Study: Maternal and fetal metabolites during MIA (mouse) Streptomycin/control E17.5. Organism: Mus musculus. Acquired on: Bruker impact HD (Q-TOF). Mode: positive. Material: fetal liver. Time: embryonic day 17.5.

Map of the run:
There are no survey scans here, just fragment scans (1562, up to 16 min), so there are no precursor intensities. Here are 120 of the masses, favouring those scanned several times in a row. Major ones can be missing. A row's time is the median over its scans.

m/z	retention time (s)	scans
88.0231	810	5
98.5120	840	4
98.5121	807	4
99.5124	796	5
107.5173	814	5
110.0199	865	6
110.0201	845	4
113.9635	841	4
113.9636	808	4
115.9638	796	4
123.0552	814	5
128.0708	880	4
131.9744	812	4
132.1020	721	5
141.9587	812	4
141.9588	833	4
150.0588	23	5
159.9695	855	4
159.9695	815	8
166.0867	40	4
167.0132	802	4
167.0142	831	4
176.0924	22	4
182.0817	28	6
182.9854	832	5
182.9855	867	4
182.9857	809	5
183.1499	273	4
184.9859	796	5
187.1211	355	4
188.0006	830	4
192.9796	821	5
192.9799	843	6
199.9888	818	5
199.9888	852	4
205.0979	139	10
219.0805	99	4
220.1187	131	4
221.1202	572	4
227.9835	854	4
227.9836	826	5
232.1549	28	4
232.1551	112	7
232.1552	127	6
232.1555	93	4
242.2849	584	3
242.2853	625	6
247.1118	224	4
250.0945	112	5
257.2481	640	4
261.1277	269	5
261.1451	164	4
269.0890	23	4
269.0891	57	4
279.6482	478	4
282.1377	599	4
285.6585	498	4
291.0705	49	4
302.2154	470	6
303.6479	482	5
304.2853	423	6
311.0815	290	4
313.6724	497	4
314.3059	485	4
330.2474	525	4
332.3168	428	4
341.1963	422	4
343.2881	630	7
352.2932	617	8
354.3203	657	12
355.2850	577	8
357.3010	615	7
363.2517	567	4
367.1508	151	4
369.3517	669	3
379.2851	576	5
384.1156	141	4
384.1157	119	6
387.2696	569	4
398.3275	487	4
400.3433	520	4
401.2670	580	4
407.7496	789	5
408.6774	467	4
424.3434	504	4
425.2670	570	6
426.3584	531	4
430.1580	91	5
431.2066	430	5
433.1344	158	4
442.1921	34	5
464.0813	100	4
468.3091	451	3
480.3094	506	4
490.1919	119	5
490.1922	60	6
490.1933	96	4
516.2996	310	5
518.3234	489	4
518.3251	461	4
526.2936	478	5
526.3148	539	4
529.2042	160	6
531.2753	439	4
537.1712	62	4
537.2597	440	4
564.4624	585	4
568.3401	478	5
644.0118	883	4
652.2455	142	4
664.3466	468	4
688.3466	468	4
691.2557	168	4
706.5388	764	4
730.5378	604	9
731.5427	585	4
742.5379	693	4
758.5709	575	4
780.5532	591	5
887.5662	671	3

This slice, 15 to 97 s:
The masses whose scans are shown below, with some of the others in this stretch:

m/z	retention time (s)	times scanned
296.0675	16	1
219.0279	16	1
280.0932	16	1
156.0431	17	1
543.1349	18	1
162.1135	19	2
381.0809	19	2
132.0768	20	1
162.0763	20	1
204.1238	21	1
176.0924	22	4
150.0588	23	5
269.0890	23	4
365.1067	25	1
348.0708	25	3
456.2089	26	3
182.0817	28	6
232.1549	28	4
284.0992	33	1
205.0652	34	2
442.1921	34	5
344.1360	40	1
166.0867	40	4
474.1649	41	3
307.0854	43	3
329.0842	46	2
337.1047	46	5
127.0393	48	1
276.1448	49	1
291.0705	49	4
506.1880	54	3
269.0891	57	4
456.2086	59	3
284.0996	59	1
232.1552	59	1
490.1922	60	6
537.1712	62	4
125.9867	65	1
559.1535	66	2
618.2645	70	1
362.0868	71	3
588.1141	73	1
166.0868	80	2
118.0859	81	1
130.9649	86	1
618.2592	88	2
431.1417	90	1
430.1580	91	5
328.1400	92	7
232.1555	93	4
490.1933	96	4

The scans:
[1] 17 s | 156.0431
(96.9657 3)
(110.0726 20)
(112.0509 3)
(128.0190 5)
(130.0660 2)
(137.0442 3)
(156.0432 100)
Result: No confident formula. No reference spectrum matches.

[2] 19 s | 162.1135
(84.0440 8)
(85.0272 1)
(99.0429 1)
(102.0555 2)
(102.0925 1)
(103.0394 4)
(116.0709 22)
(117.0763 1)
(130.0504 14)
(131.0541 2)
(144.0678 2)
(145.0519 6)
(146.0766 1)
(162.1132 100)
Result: Composition C7H16NO3+; not identified further.
Fragment ions: 162.1132: C7H16NO3+ (precursor) | 116.0709: C5H10NO2+ loss of C2H6O | 103.0394: C4H7O3+ loss of C3H9N | 102.0555: C4H8NO2+ loss of C3H8O | 84.0440: C4H6NO+

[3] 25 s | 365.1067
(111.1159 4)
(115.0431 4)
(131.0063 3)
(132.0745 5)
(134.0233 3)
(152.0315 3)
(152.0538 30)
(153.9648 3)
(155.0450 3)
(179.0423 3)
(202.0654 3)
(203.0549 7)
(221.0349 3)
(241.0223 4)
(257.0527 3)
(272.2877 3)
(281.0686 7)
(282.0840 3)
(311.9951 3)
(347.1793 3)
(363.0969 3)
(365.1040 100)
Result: Losses from the precursor: C6H10O5 to 203.0549. Small ions: 155.0450 C6H7N2O3+. No confident formula. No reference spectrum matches.

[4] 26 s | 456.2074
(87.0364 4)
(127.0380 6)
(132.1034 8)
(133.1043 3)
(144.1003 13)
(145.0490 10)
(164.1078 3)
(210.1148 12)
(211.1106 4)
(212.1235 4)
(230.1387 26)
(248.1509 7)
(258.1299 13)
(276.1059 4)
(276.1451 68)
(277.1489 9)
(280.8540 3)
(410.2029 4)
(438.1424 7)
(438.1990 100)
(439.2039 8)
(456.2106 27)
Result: Ion formula probably C18H34NO12+. The call may need more than this one scan.
Fragment ions: 456.2106: C18H34NO12+ (precursor) | 438.1990: C18H32NO11+ loss of H2O | 410.2029: C17H32NO10+ loss of CH2O2 | 276.1451: C12H22NO6+ | 248.1509: C11H22NO5+ | 230.1387: C11H20NO4+ | 145.0490: C6H9O4+

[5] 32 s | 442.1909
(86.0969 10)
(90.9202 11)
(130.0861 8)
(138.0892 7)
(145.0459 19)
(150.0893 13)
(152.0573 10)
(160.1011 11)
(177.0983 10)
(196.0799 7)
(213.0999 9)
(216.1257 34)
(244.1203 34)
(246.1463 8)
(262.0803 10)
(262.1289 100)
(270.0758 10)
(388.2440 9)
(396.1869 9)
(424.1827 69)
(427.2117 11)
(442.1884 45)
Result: Likely formula C17H31NO12 ([M+H]+, ion C17H32NO12+). A better scan would help confirm this.
Fragment ions: 442.1884: C17H32NO12+ (precursor) | 424.1827: C17H30NO11+ loss of H2O | 396.1869: C16H30NO10+ loss of CH2O2 | 262.1289: C11H20NO6+ | 130.0861: C6H12NO2+ | 86.0969: C5H12N+

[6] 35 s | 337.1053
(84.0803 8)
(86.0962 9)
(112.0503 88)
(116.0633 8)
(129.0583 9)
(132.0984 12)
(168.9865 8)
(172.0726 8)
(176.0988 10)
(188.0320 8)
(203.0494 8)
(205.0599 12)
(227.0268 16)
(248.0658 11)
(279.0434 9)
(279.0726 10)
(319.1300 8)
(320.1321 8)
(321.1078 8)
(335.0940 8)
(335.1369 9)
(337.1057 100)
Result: Small ions: 112.0503 C4H6N3O+, 86.0962 C5H12N+, 84.0803 C5H10N+. No confident formula. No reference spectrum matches.

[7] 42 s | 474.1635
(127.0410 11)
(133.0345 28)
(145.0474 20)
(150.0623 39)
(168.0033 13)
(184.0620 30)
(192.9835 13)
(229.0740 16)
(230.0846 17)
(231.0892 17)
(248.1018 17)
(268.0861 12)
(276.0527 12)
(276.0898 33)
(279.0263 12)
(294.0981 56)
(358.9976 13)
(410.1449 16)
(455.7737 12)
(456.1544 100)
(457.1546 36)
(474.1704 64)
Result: Losses from the precursor: H2O to 456.1544. No confident formula. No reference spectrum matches.

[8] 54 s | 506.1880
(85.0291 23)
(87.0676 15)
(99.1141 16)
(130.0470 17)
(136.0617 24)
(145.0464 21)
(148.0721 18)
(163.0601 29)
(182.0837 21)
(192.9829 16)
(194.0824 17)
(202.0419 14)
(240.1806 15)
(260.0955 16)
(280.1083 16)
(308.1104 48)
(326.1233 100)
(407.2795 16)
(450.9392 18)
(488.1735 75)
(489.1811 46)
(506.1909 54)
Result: Losses from the precursor: C6H12O6 to 326.1233, C12H20O10 to 182.0837. Small ions: 85.0291 C4H5O2+. No confident formula. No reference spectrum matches.

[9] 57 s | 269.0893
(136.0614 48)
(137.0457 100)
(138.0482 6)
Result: Inosine, O=c1nc[nH]c2c1ncn2C1OC(CO)C(O)C1O; C10H12N4O5, [M+H]+. No standard was run. Likely class: Purine nucleosides.
Ranked candidates for C10H12N4O5 [M+H]+: Inosine, O=c1nc[nH]c2c1ncn2C1OC(CO)C(O)C1O, p=0.91 | other, p=0.09
Fragment ions: 137.0457: C5H5N4O+ | 136.0614: C4H10NO4+

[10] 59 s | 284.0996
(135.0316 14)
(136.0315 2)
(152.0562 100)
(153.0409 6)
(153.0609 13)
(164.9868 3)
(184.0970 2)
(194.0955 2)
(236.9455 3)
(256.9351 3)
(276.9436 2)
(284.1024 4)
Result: Likely formula C10H13N5O5 ([M+H]+, ion C10H14N5O5+).
Ranked candidates for C10H13N5O5 [M+H]+: Guanosine, Nc1nc2c(ncn2C2OC(CO)C(O)C2O)c(=O)[nH]1, p=0.21 | other, p=0.79
Fragment ions: 284.1024: C10H14N5O5+ (precursor) | 153.0409: C5H5N4O2+ | 135.0316: C7H5NO2+•

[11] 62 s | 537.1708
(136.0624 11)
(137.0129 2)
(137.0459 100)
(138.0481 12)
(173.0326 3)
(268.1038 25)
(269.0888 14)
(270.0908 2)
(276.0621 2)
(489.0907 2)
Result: Appears at about the same time as scan 9, and the two masses fit one molecule, C10H12N4O5, as [M+H]+ there and [2M+H]+ here. That would make the ion C20H25N8O10+.
Fragment ions: 137.0459: C5H5N4O+ | 136.0624: C5H6N5+

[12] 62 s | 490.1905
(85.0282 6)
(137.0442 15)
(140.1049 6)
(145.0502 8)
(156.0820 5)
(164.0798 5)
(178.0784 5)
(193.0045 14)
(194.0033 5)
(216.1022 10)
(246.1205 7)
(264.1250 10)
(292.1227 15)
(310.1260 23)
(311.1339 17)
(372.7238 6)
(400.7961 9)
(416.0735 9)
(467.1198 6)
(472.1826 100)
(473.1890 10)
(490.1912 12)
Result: Losses from the precursor: C6H12O6 to 310.1260. Small ions: 85.0282 C4H5O2+. No confident formula. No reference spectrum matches.

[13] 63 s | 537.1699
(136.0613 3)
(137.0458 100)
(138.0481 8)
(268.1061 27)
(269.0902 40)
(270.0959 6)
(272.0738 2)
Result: Elutes with scan 9, and the two masses fit one molecule, C10H12N4O5, as [M+H]+ there and [2M+H]+ here. So this ion is probably C20H25N8O10+.
Fragment ions: 269.0902: C11H9N8O+

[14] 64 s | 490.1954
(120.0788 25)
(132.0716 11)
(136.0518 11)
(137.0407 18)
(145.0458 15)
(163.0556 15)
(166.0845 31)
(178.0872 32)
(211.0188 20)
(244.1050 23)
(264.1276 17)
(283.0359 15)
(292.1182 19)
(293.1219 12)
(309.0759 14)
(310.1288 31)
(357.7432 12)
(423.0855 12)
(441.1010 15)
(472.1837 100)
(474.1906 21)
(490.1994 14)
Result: Tentative formulas, best first: C25H27F3N3O4+, score 0.12. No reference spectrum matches.

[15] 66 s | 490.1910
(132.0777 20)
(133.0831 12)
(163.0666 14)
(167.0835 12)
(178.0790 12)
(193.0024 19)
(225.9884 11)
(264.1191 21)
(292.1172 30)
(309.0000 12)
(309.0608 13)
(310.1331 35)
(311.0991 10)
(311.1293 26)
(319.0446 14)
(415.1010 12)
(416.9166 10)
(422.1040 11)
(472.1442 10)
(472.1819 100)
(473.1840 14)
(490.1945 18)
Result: Ion formula probably C21H32NO12+. A better scan would help confirm this.

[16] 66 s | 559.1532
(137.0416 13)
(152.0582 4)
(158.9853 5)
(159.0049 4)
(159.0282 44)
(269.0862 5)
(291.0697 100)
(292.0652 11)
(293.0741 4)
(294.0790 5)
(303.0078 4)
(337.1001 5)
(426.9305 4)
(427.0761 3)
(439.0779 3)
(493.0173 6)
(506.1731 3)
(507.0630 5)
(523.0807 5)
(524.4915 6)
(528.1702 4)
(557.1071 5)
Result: Ion formula probably C20H24N8NaO10+. This ion alone may not settle the call.

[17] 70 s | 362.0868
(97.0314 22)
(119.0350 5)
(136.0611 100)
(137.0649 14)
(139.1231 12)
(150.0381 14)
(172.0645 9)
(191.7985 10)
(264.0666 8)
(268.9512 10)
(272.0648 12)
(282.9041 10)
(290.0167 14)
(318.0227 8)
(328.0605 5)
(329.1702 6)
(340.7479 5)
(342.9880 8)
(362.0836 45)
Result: Ion formula probably C11H17N5O7P+. A better scan would help confirm this.
Ranked candidates for C11H16N5O7P [M+H]+: COP(=O)(O)OCC1OC(n2cnc3c(N)ncnc32)C(O)C1O, p=0.08 | 2'-O-methyladenosine 5'-monophosphate, COC1C(O)C(COP(=O)(O)O)OC1n1cnc2c(N)ncnc21, p=0.07 | Nc1ncnc2c1ncn2C1CC(O)C(O)C(COP(=O)(O)O)O1, p=0.04 | COC1C(O)C(OOP(O)CO)OC1n1cnc2c(N)ncnc21, p=0.03 | other, p=0.78
Fragment ions: 362.0836: C11H17N5O7P+ (precursor) | 318.0227: C8H9N5O7P+ loss of C3H8 | 290.0167: C8H9N3O7P+ loss of C3H8N2 | 139.1231: C8H15N2+ | 136.0611: C4H10NO4+

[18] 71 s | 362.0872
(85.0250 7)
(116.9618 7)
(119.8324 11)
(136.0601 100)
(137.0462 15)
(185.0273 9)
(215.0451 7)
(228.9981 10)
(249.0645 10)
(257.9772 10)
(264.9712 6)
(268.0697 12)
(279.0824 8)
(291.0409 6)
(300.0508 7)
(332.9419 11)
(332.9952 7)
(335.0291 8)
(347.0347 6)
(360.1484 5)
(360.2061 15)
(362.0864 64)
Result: Ion formula probably C11H17N5O7P+. A better scan would help confirm this.
Ranked candidates for C11H16N5O7P [M+H]+: COP(=O)(O)OCC1OC(n2cnc3c(N)ncnc32)C(O)C1O, p=0.08 | 2'-O-methyladenosine 5'-monophosphate, COC1C(O)C(COP(=O)(O)O)OC1n1cnc2c(N)ncnc21, p=0.07 | Nc1ncnc2c1ncn2C1CC(O)C(O)C(COP(=O)(O)O)O1, p=0.04 | COC1C(O)C(OOP(O)CO)OC1n1cnc2c(N)ncnc21, p=0.03 | other, p=0.78
Fragment ions: 362.0864: C11H17N5O7P+ (precursor) | 300.0508: C9H11N5O5P+ loss of C2H6O2 | 268.0697: C7H15N3O6P+ loss of C4H2N2O | 249.0645: C8H14N2O5P+ | 137.0462: C5H5N4O+ | 136.0601: C4H10NO4+

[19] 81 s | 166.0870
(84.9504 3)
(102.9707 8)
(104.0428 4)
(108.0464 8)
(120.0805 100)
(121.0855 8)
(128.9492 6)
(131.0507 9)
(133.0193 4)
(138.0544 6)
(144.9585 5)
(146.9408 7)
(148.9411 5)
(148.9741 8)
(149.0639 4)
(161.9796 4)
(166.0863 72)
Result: Likely formula C9H11NO2 ([M+H]+, ion C9H12NO2+).
Ranked candidates: Phenylalanine, NC(Cc1ccccc1)C(=O)O as [M+H]+, p=0.18 | Cinnamic acid, O=C(O)C=Cc1ccccc1 as [M+NH4]+, p=0.10 | other, p=0.72
Fragment ions: 166.0863: C9H12NO2+ (precursor) | 138.0544: C7H8NO2+ loss of C2H4 | 120.0805: C8H10N+ loss of CH2O2

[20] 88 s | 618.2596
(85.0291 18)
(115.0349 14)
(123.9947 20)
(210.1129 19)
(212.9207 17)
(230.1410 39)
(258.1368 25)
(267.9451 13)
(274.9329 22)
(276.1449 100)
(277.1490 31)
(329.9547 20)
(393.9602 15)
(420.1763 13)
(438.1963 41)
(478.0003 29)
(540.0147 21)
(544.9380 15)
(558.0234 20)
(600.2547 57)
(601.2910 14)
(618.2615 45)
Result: Losses from the precursor: C6H12O6 to 438.1963. Small ions: 85.0291 C4H5O2+. No confident formula. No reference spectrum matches.

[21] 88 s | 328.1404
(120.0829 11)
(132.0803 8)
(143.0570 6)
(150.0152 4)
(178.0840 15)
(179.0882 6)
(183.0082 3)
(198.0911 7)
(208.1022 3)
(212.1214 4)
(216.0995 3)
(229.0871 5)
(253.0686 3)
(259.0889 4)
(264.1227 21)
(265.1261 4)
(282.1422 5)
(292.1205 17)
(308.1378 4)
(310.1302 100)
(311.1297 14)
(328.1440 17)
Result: Ion formula probably C15H22NO7+.
Fragment ions: 310.1302: C15H20NO6+ loss of H2O | 264.1227: C14H18NO4+ loss of CH2O2 + H2O | 229.0871: C14H13O3+ | 198.0911: C13H12NO+ | 132.0803: C9H10N+

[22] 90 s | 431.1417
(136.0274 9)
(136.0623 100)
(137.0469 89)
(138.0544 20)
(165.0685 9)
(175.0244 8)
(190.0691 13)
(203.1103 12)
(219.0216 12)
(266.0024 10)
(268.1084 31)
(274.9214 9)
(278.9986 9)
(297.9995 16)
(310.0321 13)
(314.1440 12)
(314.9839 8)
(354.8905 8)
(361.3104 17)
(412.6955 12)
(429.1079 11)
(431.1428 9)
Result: No confident formula. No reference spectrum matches.

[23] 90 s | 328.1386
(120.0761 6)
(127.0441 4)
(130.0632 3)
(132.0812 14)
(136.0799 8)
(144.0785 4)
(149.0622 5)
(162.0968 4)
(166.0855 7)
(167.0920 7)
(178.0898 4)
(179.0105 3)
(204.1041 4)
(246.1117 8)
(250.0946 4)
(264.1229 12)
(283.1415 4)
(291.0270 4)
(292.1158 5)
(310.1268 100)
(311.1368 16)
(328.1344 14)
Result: Ion formula probably C15H22NO7+.

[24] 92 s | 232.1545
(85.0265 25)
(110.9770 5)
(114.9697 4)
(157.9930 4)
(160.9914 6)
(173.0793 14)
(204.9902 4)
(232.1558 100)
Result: Ion formula probably C11H22NO4+.

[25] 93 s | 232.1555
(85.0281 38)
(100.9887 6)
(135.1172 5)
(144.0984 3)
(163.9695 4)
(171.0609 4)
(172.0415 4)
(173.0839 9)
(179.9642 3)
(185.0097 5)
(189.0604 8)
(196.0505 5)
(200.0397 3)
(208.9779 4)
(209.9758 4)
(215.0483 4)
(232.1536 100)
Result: Ion formula probably C11H22NO4+.

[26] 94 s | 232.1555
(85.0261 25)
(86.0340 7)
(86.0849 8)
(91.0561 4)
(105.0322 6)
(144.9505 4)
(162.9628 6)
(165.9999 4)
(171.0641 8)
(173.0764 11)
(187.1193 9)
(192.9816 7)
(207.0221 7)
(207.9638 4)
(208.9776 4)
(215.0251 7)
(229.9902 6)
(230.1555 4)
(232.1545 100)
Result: Composition C11H22NO4+; not identified further. A better scan would help confirm this.

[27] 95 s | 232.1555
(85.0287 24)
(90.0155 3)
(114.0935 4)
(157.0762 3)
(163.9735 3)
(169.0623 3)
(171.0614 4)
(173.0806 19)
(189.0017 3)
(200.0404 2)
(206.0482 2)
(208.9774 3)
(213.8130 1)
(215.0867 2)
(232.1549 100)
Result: Composition C11H22NO4+; not identified further. A better scan would help confirm this.
Fragment ions: 232.1549: C11H22NO4+ (precursor) | 173.0806: C8H13O4+ loss of C3H9N | 85.0287: C4H5O2+

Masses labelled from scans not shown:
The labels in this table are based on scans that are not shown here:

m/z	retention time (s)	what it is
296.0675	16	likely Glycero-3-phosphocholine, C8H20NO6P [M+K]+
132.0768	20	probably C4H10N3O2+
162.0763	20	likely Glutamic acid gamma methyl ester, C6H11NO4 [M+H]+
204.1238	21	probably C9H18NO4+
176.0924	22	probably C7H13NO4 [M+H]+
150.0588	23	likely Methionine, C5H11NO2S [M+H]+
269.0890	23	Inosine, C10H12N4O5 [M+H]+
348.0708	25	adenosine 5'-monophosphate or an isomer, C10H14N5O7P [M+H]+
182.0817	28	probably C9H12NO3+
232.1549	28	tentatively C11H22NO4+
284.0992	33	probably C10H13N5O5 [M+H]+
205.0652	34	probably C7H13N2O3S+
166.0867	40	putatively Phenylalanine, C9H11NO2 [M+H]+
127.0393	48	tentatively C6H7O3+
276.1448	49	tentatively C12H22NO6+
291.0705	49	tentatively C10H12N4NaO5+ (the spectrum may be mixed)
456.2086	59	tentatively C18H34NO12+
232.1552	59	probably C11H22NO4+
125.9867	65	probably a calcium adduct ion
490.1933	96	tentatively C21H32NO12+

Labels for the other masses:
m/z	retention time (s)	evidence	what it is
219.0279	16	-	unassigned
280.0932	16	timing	probably [M+Na]+ of the molecule that gives 296.0675 (likely Glycero-3-phosphocholine)
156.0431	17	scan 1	unassigned
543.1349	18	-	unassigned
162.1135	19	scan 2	C7H16NO3+
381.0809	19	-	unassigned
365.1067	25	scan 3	unassigned
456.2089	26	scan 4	tentatively C18H34NO12+
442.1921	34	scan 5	probably C17H31NO12 [M+H]+
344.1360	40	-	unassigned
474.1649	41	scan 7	unassigned
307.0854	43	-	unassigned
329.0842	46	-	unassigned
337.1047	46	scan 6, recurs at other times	unassigned (perhaps background, or a peak's tail)
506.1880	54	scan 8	unassigned
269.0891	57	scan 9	Inosine, C10H12N4O5 [M+H]+
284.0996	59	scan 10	probably C10H13N5O5 [M+H]+
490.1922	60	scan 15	tentatively C21H32NO12+
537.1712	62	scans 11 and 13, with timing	probably [2M+H]+ of the molecule that gives 269.0891 (Inosine)
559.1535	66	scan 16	tentatively C20H24N8NaO10+
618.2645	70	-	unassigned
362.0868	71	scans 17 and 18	tentatively C11H17N5O7P+
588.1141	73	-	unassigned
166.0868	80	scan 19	probably C9H11NO2 [M+H]+
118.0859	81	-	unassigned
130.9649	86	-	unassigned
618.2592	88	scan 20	unassigned
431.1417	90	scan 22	unassigned
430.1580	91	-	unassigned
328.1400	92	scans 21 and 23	tentatively C15H22NO7+
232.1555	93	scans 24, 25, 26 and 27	tentatively C11H22NO4+

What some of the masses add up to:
- At 16 s, 2 masses probably come from one molecule, likely Glycero-3-phosphocholine (C8H20NO6P): 296.0675 [M+K]+ and 280.0932 [M+Na]+.
- At 57 s, 2 masses probably come from one molecule, Inosine (C10H12N4O5): 269.0891 [M+H]+ and 537.1712 [2M+H]+.